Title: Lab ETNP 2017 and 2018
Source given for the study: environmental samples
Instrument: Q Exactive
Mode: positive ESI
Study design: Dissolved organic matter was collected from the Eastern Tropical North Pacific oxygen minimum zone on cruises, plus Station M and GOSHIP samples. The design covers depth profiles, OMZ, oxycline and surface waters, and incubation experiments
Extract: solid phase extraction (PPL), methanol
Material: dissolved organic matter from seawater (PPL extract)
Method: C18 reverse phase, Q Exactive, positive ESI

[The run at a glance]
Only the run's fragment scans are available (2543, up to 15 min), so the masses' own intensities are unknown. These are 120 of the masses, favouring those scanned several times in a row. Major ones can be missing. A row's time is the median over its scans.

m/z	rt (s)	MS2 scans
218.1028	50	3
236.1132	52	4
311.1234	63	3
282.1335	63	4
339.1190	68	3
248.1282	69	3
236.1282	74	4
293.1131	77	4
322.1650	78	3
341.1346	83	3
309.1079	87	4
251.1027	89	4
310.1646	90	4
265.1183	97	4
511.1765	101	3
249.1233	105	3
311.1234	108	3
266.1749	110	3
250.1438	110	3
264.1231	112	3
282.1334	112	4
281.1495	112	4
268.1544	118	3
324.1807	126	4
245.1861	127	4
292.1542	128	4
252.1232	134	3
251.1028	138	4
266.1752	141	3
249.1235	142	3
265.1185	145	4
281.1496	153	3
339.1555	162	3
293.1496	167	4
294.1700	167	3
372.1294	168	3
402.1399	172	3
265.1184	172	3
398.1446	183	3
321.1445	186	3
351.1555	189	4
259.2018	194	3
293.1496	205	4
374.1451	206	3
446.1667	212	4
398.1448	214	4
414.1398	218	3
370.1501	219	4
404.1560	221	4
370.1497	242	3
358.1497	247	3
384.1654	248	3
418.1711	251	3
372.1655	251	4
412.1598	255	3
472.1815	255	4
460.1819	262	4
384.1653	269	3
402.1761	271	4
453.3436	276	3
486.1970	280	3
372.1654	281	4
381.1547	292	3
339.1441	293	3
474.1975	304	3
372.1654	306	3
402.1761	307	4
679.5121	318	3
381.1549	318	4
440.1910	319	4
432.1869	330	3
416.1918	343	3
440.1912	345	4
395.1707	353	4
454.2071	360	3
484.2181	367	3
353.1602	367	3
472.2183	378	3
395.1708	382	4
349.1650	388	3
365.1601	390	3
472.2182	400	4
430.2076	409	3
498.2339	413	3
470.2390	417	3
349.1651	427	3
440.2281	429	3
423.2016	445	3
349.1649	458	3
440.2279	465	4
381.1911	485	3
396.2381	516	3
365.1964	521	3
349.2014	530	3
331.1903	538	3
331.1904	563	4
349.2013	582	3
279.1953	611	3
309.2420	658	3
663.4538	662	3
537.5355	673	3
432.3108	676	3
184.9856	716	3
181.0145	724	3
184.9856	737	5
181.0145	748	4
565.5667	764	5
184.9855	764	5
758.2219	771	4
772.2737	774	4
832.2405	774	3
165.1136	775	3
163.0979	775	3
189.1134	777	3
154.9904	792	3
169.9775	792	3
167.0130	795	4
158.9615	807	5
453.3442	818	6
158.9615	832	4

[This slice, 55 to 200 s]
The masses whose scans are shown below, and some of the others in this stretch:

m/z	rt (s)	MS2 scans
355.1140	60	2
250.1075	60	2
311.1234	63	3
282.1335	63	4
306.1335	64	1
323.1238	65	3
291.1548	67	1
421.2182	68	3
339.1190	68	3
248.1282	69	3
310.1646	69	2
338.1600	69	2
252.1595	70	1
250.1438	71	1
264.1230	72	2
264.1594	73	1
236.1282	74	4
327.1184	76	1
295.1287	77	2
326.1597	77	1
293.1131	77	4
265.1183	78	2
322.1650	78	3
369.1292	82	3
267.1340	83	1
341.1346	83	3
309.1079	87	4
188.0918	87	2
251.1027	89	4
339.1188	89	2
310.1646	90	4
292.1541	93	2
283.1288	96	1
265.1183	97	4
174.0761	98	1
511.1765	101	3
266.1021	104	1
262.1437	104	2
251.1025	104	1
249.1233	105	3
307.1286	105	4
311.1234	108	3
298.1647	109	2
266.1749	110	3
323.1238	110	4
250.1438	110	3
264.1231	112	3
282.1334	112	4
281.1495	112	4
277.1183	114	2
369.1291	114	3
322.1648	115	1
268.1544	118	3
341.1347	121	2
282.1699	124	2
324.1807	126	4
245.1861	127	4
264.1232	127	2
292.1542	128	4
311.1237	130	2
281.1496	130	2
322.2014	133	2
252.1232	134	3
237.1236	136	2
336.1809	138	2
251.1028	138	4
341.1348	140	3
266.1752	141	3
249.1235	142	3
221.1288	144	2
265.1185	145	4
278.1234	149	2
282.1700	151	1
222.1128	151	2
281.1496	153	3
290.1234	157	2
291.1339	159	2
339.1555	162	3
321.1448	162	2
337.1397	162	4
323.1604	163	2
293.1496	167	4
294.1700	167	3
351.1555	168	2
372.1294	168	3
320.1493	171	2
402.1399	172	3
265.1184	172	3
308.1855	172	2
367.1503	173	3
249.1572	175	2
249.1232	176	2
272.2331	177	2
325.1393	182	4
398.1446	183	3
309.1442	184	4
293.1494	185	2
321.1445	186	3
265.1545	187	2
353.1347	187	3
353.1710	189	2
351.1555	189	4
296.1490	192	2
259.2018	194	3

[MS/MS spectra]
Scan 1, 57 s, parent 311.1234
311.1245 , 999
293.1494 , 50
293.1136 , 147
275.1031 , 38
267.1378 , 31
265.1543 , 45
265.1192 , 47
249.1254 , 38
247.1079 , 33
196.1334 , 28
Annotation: Likely formula C14H18N2O6 ([M+H]+, ion C14H19N2O6+). (p = 0.82).
Peak formulas, by exact mass:
- 311.1245 = C14H19N2O6+ (precursor)
- 293.1136 = C14H17N2O5+ (H2O lost)
- 275.1031 = C14H15N2O4+ (2 H2O lost)
- 265.1192 = C13H17N2O4+ (CH2O2 lost)
- 247.1079 = C13H15N2O3+ (CH2O2 + H2O lost)
- 196.1334 = C11H18NO2+
Possible structures for C14H18N2O6 [M+H]+ (probability):
- O=C(O)CCCCN=CC=C1C=C(C(=O)O)NC(C(=O)O)C1, p=0.19
- other, p=0.81

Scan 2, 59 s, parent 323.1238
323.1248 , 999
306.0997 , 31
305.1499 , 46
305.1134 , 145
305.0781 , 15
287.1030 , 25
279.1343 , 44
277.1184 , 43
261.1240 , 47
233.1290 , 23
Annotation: The ion is C15H19N2O6+. (p = 1.00).
Peak formulas, by exact mass:
- 323.1248 = C15H19N2O6+ (precursor)
- 305.1134 = C15H17N2O5+ (H2O lost)
- 287.1030 = C15H15N2O4+ (2 H2O lost)
- 279.1343 = C14H19N2O4+ (CO2 lost)
- 277.1184 = C14H17N2O4+ (CH2O2 lost)
- 261.1240 = C14H17N2O3+ (CH2O3 lost)
- 233.1290 = C13H17N2O2+ (C2H2O4 lost)

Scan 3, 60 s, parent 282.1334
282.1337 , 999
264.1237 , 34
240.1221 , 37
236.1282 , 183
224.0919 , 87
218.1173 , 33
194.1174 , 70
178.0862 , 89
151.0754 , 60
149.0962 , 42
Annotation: Likely formula C14H19NO5 ([M+H]+, ion C14H20NO5+). (p = 0.94). Likely class: Carboxylic acids and derivatives.
Peak formulas, by exact mass:
- 282.1337 = C14H20NO5+ (precursor)
- 264.1237 = C14H18NO4+ (H2O lost)
- 240.1221 = C12H18NO4+ (C2H2O lost)
- 236.1282 = C13H18NO3+ (CH2O2 lost)
- 224.0919 = C11H14NO4+ (C3H6O lost)
- 218.1173 = C13H16NO2+ (CH2O2 + H2O lost)
- 194.1174 = C11H16NO2+ (C3H4O3 lost)
- 178.0862 = C10H12NO2+
- 151.0754 = C9H11O2+
- 149.0962 = C10H13O+
Possible structures for C14H19NO5 [M+H]+ (probability):
- CC(=O)C=CC=C(C)C1CNC(C(=O)O)C1CC(=O)O (in silico), p=0.22
- other, p=0.78

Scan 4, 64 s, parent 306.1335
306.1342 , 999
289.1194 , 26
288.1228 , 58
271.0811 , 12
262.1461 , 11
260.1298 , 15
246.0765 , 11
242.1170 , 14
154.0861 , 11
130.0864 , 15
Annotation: The ion is C16H20NO5+. (p = 0.94).
Peak formulas, by exact mass:
- 306.1342 = C16H20NO5+ (precursor)
- 288.1228 = C16H18NO4+ (H2O lost)
- 246.0765 = C13H12NO4+ (C3H8O lost)
- 242.1170 = C15H16NO2+ (CH2O2 + H2O lost)
- 154.0861 = C8H12NO2+
- 130.0864 = C6H12NO2+

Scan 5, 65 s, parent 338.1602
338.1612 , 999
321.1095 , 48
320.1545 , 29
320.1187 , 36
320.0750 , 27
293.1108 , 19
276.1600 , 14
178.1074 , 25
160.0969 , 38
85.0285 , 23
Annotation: The ion is C17H24NO6+. A better scan would help confirm this. (p = 0.90).
Peak formulas, by exact mass:
- 338.1612 = C17H24NO6+ (precursor)
- 276.1600 = C16H22NO3+ (CH2O3 lost)
- 178.1074 = C7H16NO4+
- 160.0969 = C7H14NO3+
- 85.0285 = C4H5O2+

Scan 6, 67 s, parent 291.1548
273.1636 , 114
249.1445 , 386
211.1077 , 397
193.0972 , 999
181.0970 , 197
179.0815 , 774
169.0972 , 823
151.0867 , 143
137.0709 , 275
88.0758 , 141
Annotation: Likely formula C12H22N2O6 ([M+H]+, ion C12H23N2O6+). (p = 0.96).
Peak formulas, by exact mass:
- 249.1445 = C10H21N2O5+ (C2H2O lost)
- 211.1077 = C10H15N2O3+
- 193.0972 = C10H13N2O2+
- 181.0970 = C9H13N2O2+
- 179.0815 = C9H11N2O2+
- 169.0972 = C8H13N2O2+
- 151.0867 = C8H11N2O+
- 137.0709 = C7H9N2O+
- 88.0758 = C4H10NO+

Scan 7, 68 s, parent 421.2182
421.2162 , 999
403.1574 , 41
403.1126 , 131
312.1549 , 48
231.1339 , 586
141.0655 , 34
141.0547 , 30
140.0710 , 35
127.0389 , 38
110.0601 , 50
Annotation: Low-mass fragments fit 141.0655 C6H9N2O2+, 141.0547 C7H9O3+, 140.0710 C7H10NO2+, 127.0389 C6H7O3+, 110.0601 C6H8NO+.

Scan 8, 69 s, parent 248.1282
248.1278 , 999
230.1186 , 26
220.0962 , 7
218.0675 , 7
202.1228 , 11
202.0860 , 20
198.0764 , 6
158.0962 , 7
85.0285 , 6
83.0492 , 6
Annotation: The ion is C14H18NO3+. (p = 0.97).
Peak formulas, by exact mass:
- 248.1278 = C14H18NO3+ (precursor)
- 220.0962 = C12H14NO3+ (C2H4 lost)
- 202.1228 = C13H16NO+ (CH2O2 lost)
- 202.0860 = C12H12NO2+ (C2H6O lost)
- 158.0962 = C11H12N+ (C3H6O3 lost)
- 85.0285 = C4H5O2+
- 83.0492 = C5H7O+

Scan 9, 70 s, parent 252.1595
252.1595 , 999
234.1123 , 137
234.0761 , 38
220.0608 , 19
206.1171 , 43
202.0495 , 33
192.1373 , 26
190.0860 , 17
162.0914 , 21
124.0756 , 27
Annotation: Best ion formula, uncertain: C14H22NO3+.

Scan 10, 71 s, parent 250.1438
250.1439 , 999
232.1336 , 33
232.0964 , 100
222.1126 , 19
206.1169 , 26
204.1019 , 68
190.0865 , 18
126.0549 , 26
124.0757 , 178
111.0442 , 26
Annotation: The ion is C14H20NO3+. (p = 0.99).
Peak formulas, by exact mass:
- 250.1439 = C14H20NO3+ (precursor)
- 232.1336 = C14H18NO2+ (H2O lost)
- 222.1126 = C12H16NO3+ (C2H4 lost)
- 206.1169 = C12H16NO2+ (C2H4O lost)
- 204.1019 = C12H14NO2+ (C2H6O lost)
- 190.0865 = C11H12NO2+ (C3H8O lost)
- 126.0549 = C6H8NO2+
- 124.0757 = C7H10NO+
- 111.0442 = C6H7O2+

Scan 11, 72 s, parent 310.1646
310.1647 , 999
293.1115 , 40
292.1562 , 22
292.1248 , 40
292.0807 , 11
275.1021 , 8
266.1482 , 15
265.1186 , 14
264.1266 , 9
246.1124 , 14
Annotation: The ion is C16H24NO5+. This ion alone may not settle the call.

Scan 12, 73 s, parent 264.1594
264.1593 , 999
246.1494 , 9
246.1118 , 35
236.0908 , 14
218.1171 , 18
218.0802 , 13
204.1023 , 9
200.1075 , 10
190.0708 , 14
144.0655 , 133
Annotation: The ion is C15H22NO3+. (p = 0.94).
Peak formulas, by exact mass:
- 264.1593 = C15H22NO3+ (precursor)
- 246.1494 = C15H20NO2+ (H2O lost)
- 218.1171 = C13H16NO2+ (C2H6O lost)
- 204.1023 = C12H14NO2+ (C3H8O lost)
- 200.1075 = C13H14NO+
- 144.0655 = C6H10NO3+

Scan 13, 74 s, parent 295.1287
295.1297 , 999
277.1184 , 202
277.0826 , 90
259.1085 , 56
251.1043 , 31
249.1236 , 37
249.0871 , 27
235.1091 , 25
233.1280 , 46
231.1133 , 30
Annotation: The ion is C14H19N2O5+. (p = 1.00).
Peak formulas, by exact mass:
- 295.1297 = C14H19N2O5+ (precursor)
- 277.1184 = C14H17N2O4+ (H2O lost)
- 259.1085 = C14H15N2O3+ (2 H2O lost)
- 249.1236 = C13H17N2O3+ (CH2O2 lost)
- 249.0871 = C12H13N2O4+ (C2H6O lost)
- 233.1280 = C13H17N2O2+ (CH2O3 lost)
- 231.1133 = C13H15N2O2+ (CH2O2 + H2O lost)

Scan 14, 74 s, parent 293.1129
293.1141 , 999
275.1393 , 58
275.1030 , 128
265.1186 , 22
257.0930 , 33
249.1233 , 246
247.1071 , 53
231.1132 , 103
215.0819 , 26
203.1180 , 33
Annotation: The ion is C14H17N2O5+. (p = 1.00).
Peak formulas, by exact mass:
- 293.1141 = C14H17N2O5+ (precursor)
- 275.1030 = C14H15N2O4+ (H2O lost)
- 265.1186 = C13H17N2O4+ (CO lost)
- 257.0930 = C14H13N2O3+ (2 H2O lost)
- 249.1233 = C13H17N2O3+ (CO2 lost)
- 247.1071 = C13H15N2O3+ (CH2O2 lost)
- 231.1132 = C13H15N2O2+ (CH2O3 lost)
- 215.0819 = C12H11N2O2+ (C2H6O3 lost)
- 203.1180 = C12H15N2O+ (C2H2O4 lost)

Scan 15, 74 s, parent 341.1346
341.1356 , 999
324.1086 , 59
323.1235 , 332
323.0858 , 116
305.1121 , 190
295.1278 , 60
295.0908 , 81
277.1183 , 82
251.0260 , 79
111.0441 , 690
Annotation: Likely formula C15H20N2O7 ([M+H]+, ion C15H21N2O7+). (p = 0.84). Likely class: Carboxylic acids and derivatives.
Peak formulas, by exact mass:
- 341.1356 = C15H21N2O7+ (precursor)
- 324.1086 = C15H18NO7+ (NH3 lost)
- 323.1235 = C15H19N2O6+ (H2O lost)
- 305.1121 = C15H17N2O5+ (2 H2O lost)
- 295.1278 = C14H19N2O5+ (CH2O2 lost)
- 277.1183 = C14H17N2O4+ (CH2O2 + H2O lost)
- 111.0441 = C6H7O2+

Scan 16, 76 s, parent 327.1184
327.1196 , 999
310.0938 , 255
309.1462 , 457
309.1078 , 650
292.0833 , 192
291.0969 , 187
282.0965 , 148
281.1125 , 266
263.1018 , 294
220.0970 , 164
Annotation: The ion is C14H19N2O7+. (p = 0.92).
Peak formulas, by exact mass:
- 327.1196 = C14H19N2O7+ (precursor)
- 309.1078 = C14H17N2O6+ (H2O lost)
- 291.0969 = C14H15N2O5+ (2 H2O lost)
- 282.0965 = C13H16NO6+ (CH3NO lost)
- 281.1125 = C13H17N2O5+ (CH2O2 lost)
- 263.1018 = C13H15N2O4+ (CH2O2 + H2O lost)
- 220.0970 = C12H14NO3+

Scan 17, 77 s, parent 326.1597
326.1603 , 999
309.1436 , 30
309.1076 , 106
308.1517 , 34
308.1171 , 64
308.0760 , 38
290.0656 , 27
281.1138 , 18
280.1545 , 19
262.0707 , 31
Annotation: Best ion formula, uncertain: C16H24NO6+. This ion alone may not settle the call.

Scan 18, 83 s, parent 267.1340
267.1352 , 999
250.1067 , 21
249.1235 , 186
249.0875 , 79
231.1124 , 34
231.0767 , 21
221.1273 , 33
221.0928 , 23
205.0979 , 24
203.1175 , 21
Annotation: The ion is C13H19N2O4+. (p = 0.97).
Peak formulas, by exact mass:
- 267.1352 = C13H19N2O4+ (precursor)
- 250.1067 = C13H16NO4+ (NH3 lost)
- 249.1235 = C13H17N2O3+ (H2O lost)
- 231.1124 = C13H15N2O2+ (2 H2O lost)
- 221.0928 = C11H13N2O3+ (C2H6O lost)
- 205.0979 = C11H13N2O2+ (C2H6O2 lost)
- 203.1175 = C12H15N2O+ (CH2O2 + H2O lost)

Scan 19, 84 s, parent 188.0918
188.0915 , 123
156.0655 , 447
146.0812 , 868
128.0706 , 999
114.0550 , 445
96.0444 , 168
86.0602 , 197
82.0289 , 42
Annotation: The ion is C8H14NO4+. (p = 1.00). Likely class: Organooxygen compounds.
Peak formulas, by exact mass:
- 188.0915 = C8H14NO4+ (precursor)
- 156.0655 = C7H10NO3+ (CH4O lost)
- 146.0812 = C6H12NO3+ (C2H2O lost)
- 128.0706 = C6H10NO2+ (C2H4O2 lost)
- 114.0550 = C5H8NO2+ (C3H6O2 lost)
- 96.0444 = C5H6NO+ (C3H8O3 lost)
- 86.0602 = C4H8NO+
- 82.0289 = C4H4NO+

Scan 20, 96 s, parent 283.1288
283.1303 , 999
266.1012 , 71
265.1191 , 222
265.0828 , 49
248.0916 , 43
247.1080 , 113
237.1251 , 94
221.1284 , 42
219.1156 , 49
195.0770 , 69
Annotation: The ion is C13H19N2O5+. (p = 1.00).
Peak formulas, by exact mass:
- 283.1303 = C13H19N2O5+ (precursor)
- 266.1012 = C13H16NO5+ (NH3 lost)
- 265.1191 = C13H17N2O4+ (H2O lost)
- 248.0916 = C13H14NO4+ (H2O + NH3 lost)
- 247.1080 = C13H15N2O3+ (2 H2O lost)
- 221.1284 = C12H17N2O2+ (CH2O3 lost)
- 195.0770 = C9H11N2O3+ (C4H8O2 lost)

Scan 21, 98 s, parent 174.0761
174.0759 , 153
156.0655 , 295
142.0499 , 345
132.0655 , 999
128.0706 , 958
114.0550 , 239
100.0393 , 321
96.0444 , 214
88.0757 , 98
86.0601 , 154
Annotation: Likely formula C7H11NO4 ([M+H]+, ion C7H12NO4+). (p = 1.00). Likely class: Carboxylic acids and derivatives.
Peak formulas, by exact mass:
- 174.0759 = C7H12NO4+ (precursor)
- 156.0655 = C7H10NO3+ (H2O lost)
- 142.0499 = C6H8NO3+ (CH4O lost)
- 132.0655 = C5H10NO3+ (C2H2O lost)
- 128.0706 = C6H10NO2+ (CH2O2 lost)
- 114.0550 = C5H8NO2+ (C2H4O2 lost)
- 100.0393 = C4H6NO2+ (C3H6O2 lost)
- 96.0444 = C5H6NO+ (C2H6O3 lost)
- 88.0757 = C4H10NO+ (C3H2O3 lost)
- 86.0601 = C4H8NO+ (C3H4O3 lost)

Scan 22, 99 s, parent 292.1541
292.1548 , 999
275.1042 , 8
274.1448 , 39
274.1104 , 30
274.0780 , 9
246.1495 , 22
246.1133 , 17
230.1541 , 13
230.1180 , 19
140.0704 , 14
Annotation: The ion is C16H22NO4+. (p = 1.00).
Peak formulas, by exact mass:
- 292.1548 = C16H22NO4+ (precursor)
- 274.1448 = C16H20NO3+ (H2O lost)
- 246.1495 = C15H20NO2+ (CH2O2 lost)
- 246.1133 = C14H16NO3+ (C2H6O lost)
- 230.1541 = C15H20NO+ (CH2O3 lost)
- 230.1180 = C14H16NO2+ (C2H6O2 lost)
- 140.0704 = C7H10NO2+

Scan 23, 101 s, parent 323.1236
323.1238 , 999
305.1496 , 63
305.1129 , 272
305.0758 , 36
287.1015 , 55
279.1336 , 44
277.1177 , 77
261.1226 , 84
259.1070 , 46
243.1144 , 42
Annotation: The ion is C15H19N2O6+. (p = 0.99).
Peak formulas, by exact mass:
- 323.1238 = C15H19N2O6+ (precursor)
- 305.1129 = C15H17N2O5+ (H2O lost)
- 287.1015 = C15H15N2O4+ (2 H2O lost)
- 279.1336 = C14H19N2O4+ (CO2 lost)
- 277.1177 = C14H17N2O4+ (CH2O2 lost)
- 261.1226 = C14H17N2O3+ (CH2O3 lost)
- 259.1070 = C14H15N2O3+ (CH2O2 + H2O lost)

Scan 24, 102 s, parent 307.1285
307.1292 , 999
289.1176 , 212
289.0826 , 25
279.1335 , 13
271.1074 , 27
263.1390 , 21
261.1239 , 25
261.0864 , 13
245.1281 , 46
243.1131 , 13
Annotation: The ion is C15H19N2O5+. (p = 1.00).
Peak formulas, by exact mass:
- 307.1292 = C15H19N2O5+ (precursor)
- 289.1176 = C15H17N2O4+ (H2O lost)
- 279.1335 = C14H19N2O4+ (CO lost)
- 271.1074 = C15H15N2O3+ (2 H2O lost)
- 263.1390 = C14H19N2O3+ (CO2 lost)
- 261.1239 = C14H17N2O3+ (CH2O2 lost)
- 261.0864 = C13H13N2O4+ (C2H6O lost)
- 245.1281 = C14H17N2O2+ (CH2O3 lost)
- 243.1131 = C14H15N2O2+ (CH2O2 + H2O lost)

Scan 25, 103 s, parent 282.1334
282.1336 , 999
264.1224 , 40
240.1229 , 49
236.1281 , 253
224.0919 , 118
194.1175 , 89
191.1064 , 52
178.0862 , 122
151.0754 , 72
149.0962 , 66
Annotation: Likely formula C14H19NO5 ([M+H]+, ion C14H20NO5+). (p = 0.96). Likely class: Carboxylic acids and derivatives.
Peak formulas, by exact mass:
- 282.1336 = C14H20NO5+ (precursor)
- 264.1224 = C14H18NO4+ (H2O lost)
- 240.1229 = C12H18NO4+ (C2H2O lost)
- 236.1281 = C13H18NO3+ (CH2O2 lost)
- 224.0919 = C11H14NO4+ (C3H6O lost)
- 194.1175 = C11H16NO2+ (C3H4O3 lost)
- 191.1064 = C12H15O2+ (C2H5NO3 lost)
- 178.0862 = C10H12NO2+
- 151.0754 = C9H11O2+
- 149.0962 = C10H13O+
Possible structures for C14H19NO5 [M+H]+ (probability):
- CC(=O)C=CC=C(C)C1CNC(C(=O)O)C1CC(=O)O (in silico), p=0.22
- other, p=0.78

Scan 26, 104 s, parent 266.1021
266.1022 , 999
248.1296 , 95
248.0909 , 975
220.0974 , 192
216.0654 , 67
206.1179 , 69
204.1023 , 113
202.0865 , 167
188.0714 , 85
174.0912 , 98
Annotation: Likely formula C13H15NO5 ([M+H]+, ion C13H16NO5+). (p = 0.88).
Peak formulas, by exact mass:
- 266.1022 = C13H16NO5+ (precursor)
- 248.0909 = C13H14NO4+ (H2O lost)
- 220.0974 = C12H14NO3+ (CH2O2 lost)
- 216.0654 = C12H10NO3+
- 204.1023 = C12H14NO2+ (CH2O3 lost)
- 202.0865 = C12H12NO2+ (CH2O2 + H2O lost)
- 188.0714 = C11H10NO2+ (C2H6O3 lost)
- 174.0912 = C11H12NO+ (C2H4O4 lost)

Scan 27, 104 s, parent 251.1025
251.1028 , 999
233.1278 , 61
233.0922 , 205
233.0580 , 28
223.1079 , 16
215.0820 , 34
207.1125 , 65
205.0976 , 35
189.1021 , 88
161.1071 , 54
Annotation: The ion is C12H15N2O4+. (p = 1.00).
Peak formulas, by exact mass:
- 251.1028 = C12H15N2O4+ (precursor)
- 233.0922 = C12H13N2O3+ (H2O lost)
- 223.1079 = C11H15N2O3+ (CO lost)
- 215.0820 = C12H11N2O2+ (2 H2O lost)
- 207.1125 = C11H15N2O2+ (CO2 lost)
- 205.0976 = C11H13N2O2+ (CH2O2 lost)
- 189.1021 = C11H13N2O+ (CH2O3 lost)
- 161.1071 = C10H13N2+ (C2H2O4 lost)

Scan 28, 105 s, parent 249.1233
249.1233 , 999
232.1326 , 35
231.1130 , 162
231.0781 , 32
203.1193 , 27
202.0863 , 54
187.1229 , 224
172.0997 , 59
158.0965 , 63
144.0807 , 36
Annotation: The ion is C13H17N2O3+. (p = 1.00).
Peak formulas, by exact mass:
- 249.1233 = C13H17N2O3+ (precursor)
- 231.1130 = C13H15N2O2+ (H2O lost)
- 202.0863 = C12H12NO2+ (CH5NO lost)
- 187.1229 = C12H15N2+ (CH2O3 lost)
- 172.0997 = C11H12N2+•
- 158.0965 = C11H12N+ (C2H5NO3 lost)
- 144.0807 = C10H10N+

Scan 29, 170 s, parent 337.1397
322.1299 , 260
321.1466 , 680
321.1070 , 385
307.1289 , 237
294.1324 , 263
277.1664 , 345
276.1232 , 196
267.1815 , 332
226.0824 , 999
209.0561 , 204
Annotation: Best ion formula, uncertain: C16H21N2O6+. A better scan would help confirm this.

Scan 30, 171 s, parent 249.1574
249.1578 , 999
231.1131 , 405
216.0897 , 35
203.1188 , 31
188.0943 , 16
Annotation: The ion is C12H22N2NaO2+. This ion alone may not settle the call.

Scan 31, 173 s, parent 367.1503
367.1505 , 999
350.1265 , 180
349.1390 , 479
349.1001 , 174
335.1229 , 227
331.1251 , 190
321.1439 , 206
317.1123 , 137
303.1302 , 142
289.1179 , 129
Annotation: Best ion formula, uncertain: C17H23N2O7+. (p = 0.69).
Peak formulas, by exact mass:
- 367.1505 = C17H23N2O7+ (precursor)
- 349.1390 = C17H21N2O6+ (H2O lost)
- 335.1229 = C16H19N2O6+ (CH4O lost)
- 321.1439 = C16H21N2O5+ (CH2O2 lost)
- 317.1123 = C16H17N2O5+
- 303.1302 = C13H21NO7+•
- 289.1179 = C15H17N2O4+ (C2H6O3 lost)

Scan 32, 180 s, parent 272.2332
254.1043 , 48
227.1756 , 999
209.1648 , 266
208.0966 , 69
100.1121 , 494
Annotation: Losses from the precursor: C2H7N to 227.1756. Low-mass fragments fit 100.1121 C6H14N+. Formula candidates: C14H30N3O2+ 0.23.

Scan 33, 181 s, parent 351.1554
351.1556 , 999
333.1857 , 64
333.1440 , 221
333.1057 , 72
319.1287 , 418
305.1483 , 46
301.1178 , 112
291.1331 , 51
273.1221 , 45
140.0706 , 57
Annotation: Best ion formula, uncertain: C17H23N2O6+. (p = 0.85).
Peak formulas, by exact mass:
- 351.1556 = C17H23N2O6+ (precursor)
- 333.1440 = C17H21N2O5+ (H2O lost)
- 319.1287 = C16H19N2O5+ (CH4O lost)
- 301.1178 = C16H17N2O4+
- 291.1331 = C15H19N2O4+ (C2H4O2 lost)
- 140.0706 = C7H10NO2+

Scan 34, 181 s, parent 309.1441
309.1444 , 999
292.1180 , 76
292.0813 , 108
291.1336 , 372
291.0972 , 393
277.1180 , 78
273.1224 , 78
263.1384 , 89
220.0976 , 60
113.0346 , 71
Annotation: The ion is C15H21N2O5+. (p = 0.99).
Peak formulas, by exact mass:
- 309.1444 = C15H21N2O5+ (precursor)
- 292.1180 = C15H18NO5+ (NH3 lost)
- 291.1336 = C15H19N2O4+ (H2O lost)
- 277.1180 = C14H17N2O4+ (CH4O lost)
- 273.1224 = C15H17N2O3+ (2 H2O lost)
- 263.1384 = C14H19N2O3+ (CH2O2 lost)
- 220.0976 = C12H14NO3+ (C3H7NO2 lost)
- 113.0346 = C4H5N2O2+

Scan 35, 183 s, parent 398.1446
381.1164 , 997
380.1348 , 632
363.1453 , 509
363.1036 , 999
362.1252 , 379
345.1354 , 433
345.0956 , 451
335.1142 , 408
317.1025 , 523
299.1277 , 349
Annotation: The ion is C18H24NO9+. (p = 0.95).
Peak formulas, by exact mass:
- 381.1164 = C18H21O9+ (NH3 lost)
- 380.1348 = C18H22NO8+ (H2O lost)
- 345.0956 = C18H17O7+ (2 H2O + NH3 lost)
- 317.1025 = C17H17O6+

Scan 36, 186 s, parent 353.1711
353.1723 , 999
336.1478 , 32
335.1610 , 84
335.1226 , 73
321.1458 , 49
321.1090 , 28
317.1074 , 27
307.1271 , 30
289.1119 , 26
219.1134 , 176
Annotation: Best ion formula, uncertain: C17H25N2O6+. A better scan would help confirm this. (p = 0.86).
Peak formulas, by exact mass:
- 353.1723 = C17H25N2O6+ (precursor)
- 335.1610 = C17H23N2O5+ (H2O lost)
- 321.1458 = C16H21N2O5+ (CH4O lost)
- 219.1134 = C12H15N2O2+
Possible structures for C17H24N2O6 [M+H]+ (probability):
- CCn1c(=O)c(=O)n(CC(O)C(O)C(O)CO)c2cc(C)c(C)cc21, p=0.16
- COC(=O)CCN(CCOC(C)=O)c1cc(NC(C)=O)ccc1OC, p=0.05
- other, p=0.79

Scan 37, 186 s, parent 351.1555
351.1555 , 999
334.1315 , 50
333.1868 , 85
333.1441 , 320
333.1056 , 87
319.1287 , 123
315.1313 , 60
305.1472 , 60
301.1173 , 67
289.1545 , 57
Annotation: Best ion formula, uncertain: C17H23N2O6+. (p = 0.75).
Peak formulas, by exact mass:
- 351.1555 = C17H23N2O6+ (precursor)
- 333.1441 = C17H21N2O5+ (H2O lost)
- 319.1287 = C16H19N2O5+ (CH4O lost)
- 301.1173 = C16H17N2O4+
- 289.1545 = C16H21N2O3+ (CH2O3 lost)

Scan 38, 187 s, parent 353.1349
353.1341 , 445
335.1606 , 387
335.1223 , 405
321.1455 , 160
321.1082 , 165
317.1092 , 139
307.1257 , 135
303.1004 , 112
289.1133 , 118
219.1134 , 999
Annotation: Best ion formula, uncertain: C16H21N2O7+.

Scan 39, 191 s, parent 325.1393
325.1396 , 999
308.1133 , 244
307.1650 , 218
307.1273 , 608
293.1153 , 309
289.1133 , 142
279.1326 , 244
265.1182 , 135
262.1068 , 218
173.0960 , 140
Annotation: Best ion formula, uncertain: C15H21N2O6+. (p = 0.67).
Peak formulas, by exact mass:
- 325.1396 = C15H21N2O6+ (precursor)
- 308.1133 = C15H18NO6+ (NH3 lost)
- 265.1182 = C13H17N2O4+ (C2H4O2 lost)
- 262.1068 = C14H16NO4+ (CH5NO2 lost)
- 173.0960 = C12H13O+

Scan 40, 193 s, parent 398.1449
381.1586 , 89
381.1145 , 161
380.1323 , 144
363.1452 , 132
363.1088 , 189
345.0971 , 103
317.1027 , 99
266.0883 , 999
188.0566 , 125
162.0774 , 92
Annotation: The ion is C18H24NO9+. A better scan would help confirm this.

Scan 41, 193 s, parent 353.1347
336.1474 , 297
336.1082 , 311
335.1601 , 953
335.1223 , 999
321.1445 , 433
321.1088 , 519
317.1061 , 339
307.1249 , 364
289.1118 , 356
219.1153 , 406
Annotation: Best ion formula, uncertain: C16H21N2O7+.

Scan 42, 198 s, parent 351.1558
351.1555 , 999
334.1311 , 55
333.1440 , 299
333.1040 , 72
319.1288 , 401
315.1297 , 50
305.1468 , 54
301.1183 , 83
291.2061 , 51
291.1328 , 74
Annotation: Best ion formula, uncertain: C17H23N2O6+. (p = 0.85).
Peak formulas, by exact mass:
- 351.1555 = C17H23N2O6+ (precursor)
- 333.1440 = C17H21N2O5+ (H2O lost)
- 319.1288 = C16H19N2O5+ (CH4O lost)
- 301.1183 = C16H17N2O4+
- 291.1328 = C15H19N2O4+ (C2H4O2 lost)

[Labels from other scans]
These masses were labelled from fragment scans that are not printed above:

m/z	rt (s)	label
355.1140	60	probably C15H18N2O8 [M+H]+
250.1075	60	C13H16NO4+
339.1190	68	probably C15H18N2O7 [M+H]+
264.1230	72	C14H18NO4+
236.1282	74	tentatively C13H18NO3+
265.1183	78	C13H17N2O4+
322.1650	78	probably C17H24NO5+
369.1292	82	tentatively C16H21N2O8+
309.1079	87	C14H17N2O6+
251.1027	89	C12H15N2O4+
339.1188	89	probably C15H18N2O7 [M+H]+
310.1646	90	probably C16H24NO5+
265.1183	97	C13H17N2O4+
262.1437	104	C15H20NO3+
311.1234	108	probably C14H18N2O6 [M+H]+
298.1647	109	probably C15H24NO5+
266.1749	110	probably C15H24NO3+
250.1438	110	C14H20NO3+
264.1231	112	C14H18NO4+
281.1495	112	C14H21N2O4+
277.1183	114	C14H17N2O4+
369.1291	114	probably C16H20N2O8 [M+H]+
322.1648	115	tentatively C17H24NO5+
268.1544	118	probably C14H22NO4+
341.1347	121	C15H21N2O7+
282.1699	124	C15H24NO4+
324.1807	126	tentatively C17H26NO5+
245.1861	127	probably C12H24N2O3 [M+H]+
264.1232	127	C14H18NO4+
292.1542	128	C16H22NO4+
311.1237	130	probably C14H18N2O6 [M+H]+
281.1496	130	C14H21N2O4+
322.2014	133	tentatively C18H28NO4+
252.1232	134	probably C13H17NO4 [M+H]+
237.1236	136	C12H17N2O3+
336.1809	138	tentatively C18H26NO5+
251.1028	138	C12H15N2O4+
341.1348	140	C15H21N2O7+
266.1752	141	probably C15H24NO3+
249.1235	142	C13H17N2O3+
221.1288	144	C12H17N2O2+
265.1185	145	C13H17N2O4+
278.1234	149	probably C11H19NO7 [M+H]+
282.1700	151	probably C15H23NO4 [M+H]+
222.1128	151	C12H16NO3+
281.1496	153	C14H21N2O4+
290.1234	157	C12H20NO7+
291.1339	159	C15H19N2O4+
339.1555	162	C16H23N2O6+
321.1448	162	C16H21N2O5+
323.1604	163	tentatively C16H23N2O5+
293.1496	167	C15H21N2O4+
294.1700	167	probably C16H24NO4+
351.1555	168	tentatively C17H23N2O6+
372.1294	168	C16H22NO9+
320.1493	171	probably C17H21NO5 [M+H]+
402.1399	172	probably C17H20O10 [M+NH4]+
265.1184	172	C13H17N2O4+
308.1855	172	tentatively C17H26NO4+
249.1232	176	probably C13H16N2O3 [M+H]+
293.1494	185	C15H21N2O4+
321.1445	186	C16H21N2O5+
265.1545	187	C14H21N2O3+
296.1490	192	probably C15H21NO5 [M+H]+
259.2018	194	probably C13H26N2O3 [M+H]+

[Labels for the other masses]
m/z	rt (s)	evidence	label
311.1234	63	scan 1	probably C14H18N2O6 [M+H]+
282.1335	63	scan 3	probably C14H19NO5 [M+H]+
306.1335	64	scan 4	C16H20NO5+
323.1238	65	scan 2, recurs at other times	C15H19N2O6+ (perhaps background, or a peak's tail)
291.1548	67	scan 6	probably C12H22N2O6 [M+H]+
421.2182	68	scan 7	unknown
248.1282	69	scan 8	C14H18NO3+
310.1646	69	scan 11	probably C16H24NO5+
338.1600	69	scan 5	probably C17H24NO6+
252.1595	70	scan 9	tentatively C14H22NO3+
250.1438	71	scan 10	C14H20NO3+
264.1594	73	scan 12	C15H22NO3+
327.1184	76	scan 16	C14H19N2O7+
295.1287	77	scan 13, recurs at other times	C14H19N2O5+ (perhaps background, or a peak's tail)
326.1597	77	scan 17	tentatively C16H24NO6+
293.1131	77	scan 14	C14H17N2O5+
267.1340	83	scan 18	C13H19N2O4+
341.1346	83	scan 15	probably C15H20N2O7 [M+H]+
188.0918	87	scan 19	C8H14NO4+
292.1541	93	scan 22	C16H22NO4+
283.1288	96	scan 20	C13H19N2O5+
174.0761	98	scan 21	probably C7H11NO4 [M+H]+
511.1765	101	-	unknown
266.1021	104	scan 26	probably C13H15NO5 [M+H]+
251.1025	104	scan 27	C12H15N2O4+
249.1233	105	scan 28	C13H17N2O3+
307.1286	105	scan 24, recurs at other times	C15H19N2O5+ (perhaps background, or a peak's tail)
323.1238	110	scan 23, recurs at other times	C15H19N2O6+ (perhaps background, or a peak's tail)
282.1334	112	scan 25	probably C14H19NO5 [M+H]+
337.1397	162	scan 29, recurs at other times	tentatively C16H21N2O6+ (perhaps background, or a peak's tail)
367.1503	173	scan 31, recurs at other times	tentatively C17H23N2O7+ (perhaps background, or a peak's tail)
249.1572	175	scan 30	probably C12H22N2NaO2+
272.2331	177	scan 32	unknown
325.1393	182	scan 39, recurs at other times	tentatively C15H21N2O6+ (perhaps background, or a peak's tail)
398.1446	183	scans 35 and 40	C18H24NO9+
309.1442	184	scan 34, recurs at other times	C15H21N2O5+ (perhaps background, or a peak's tail)
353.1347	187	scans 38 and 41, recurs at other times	tentatively C16H21N2O7+ (perhaps background, or a peak's tail)
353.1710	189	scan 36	tentatively C17H25N2O6+
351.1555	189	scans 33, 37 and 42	tentatively C17H23N2O6+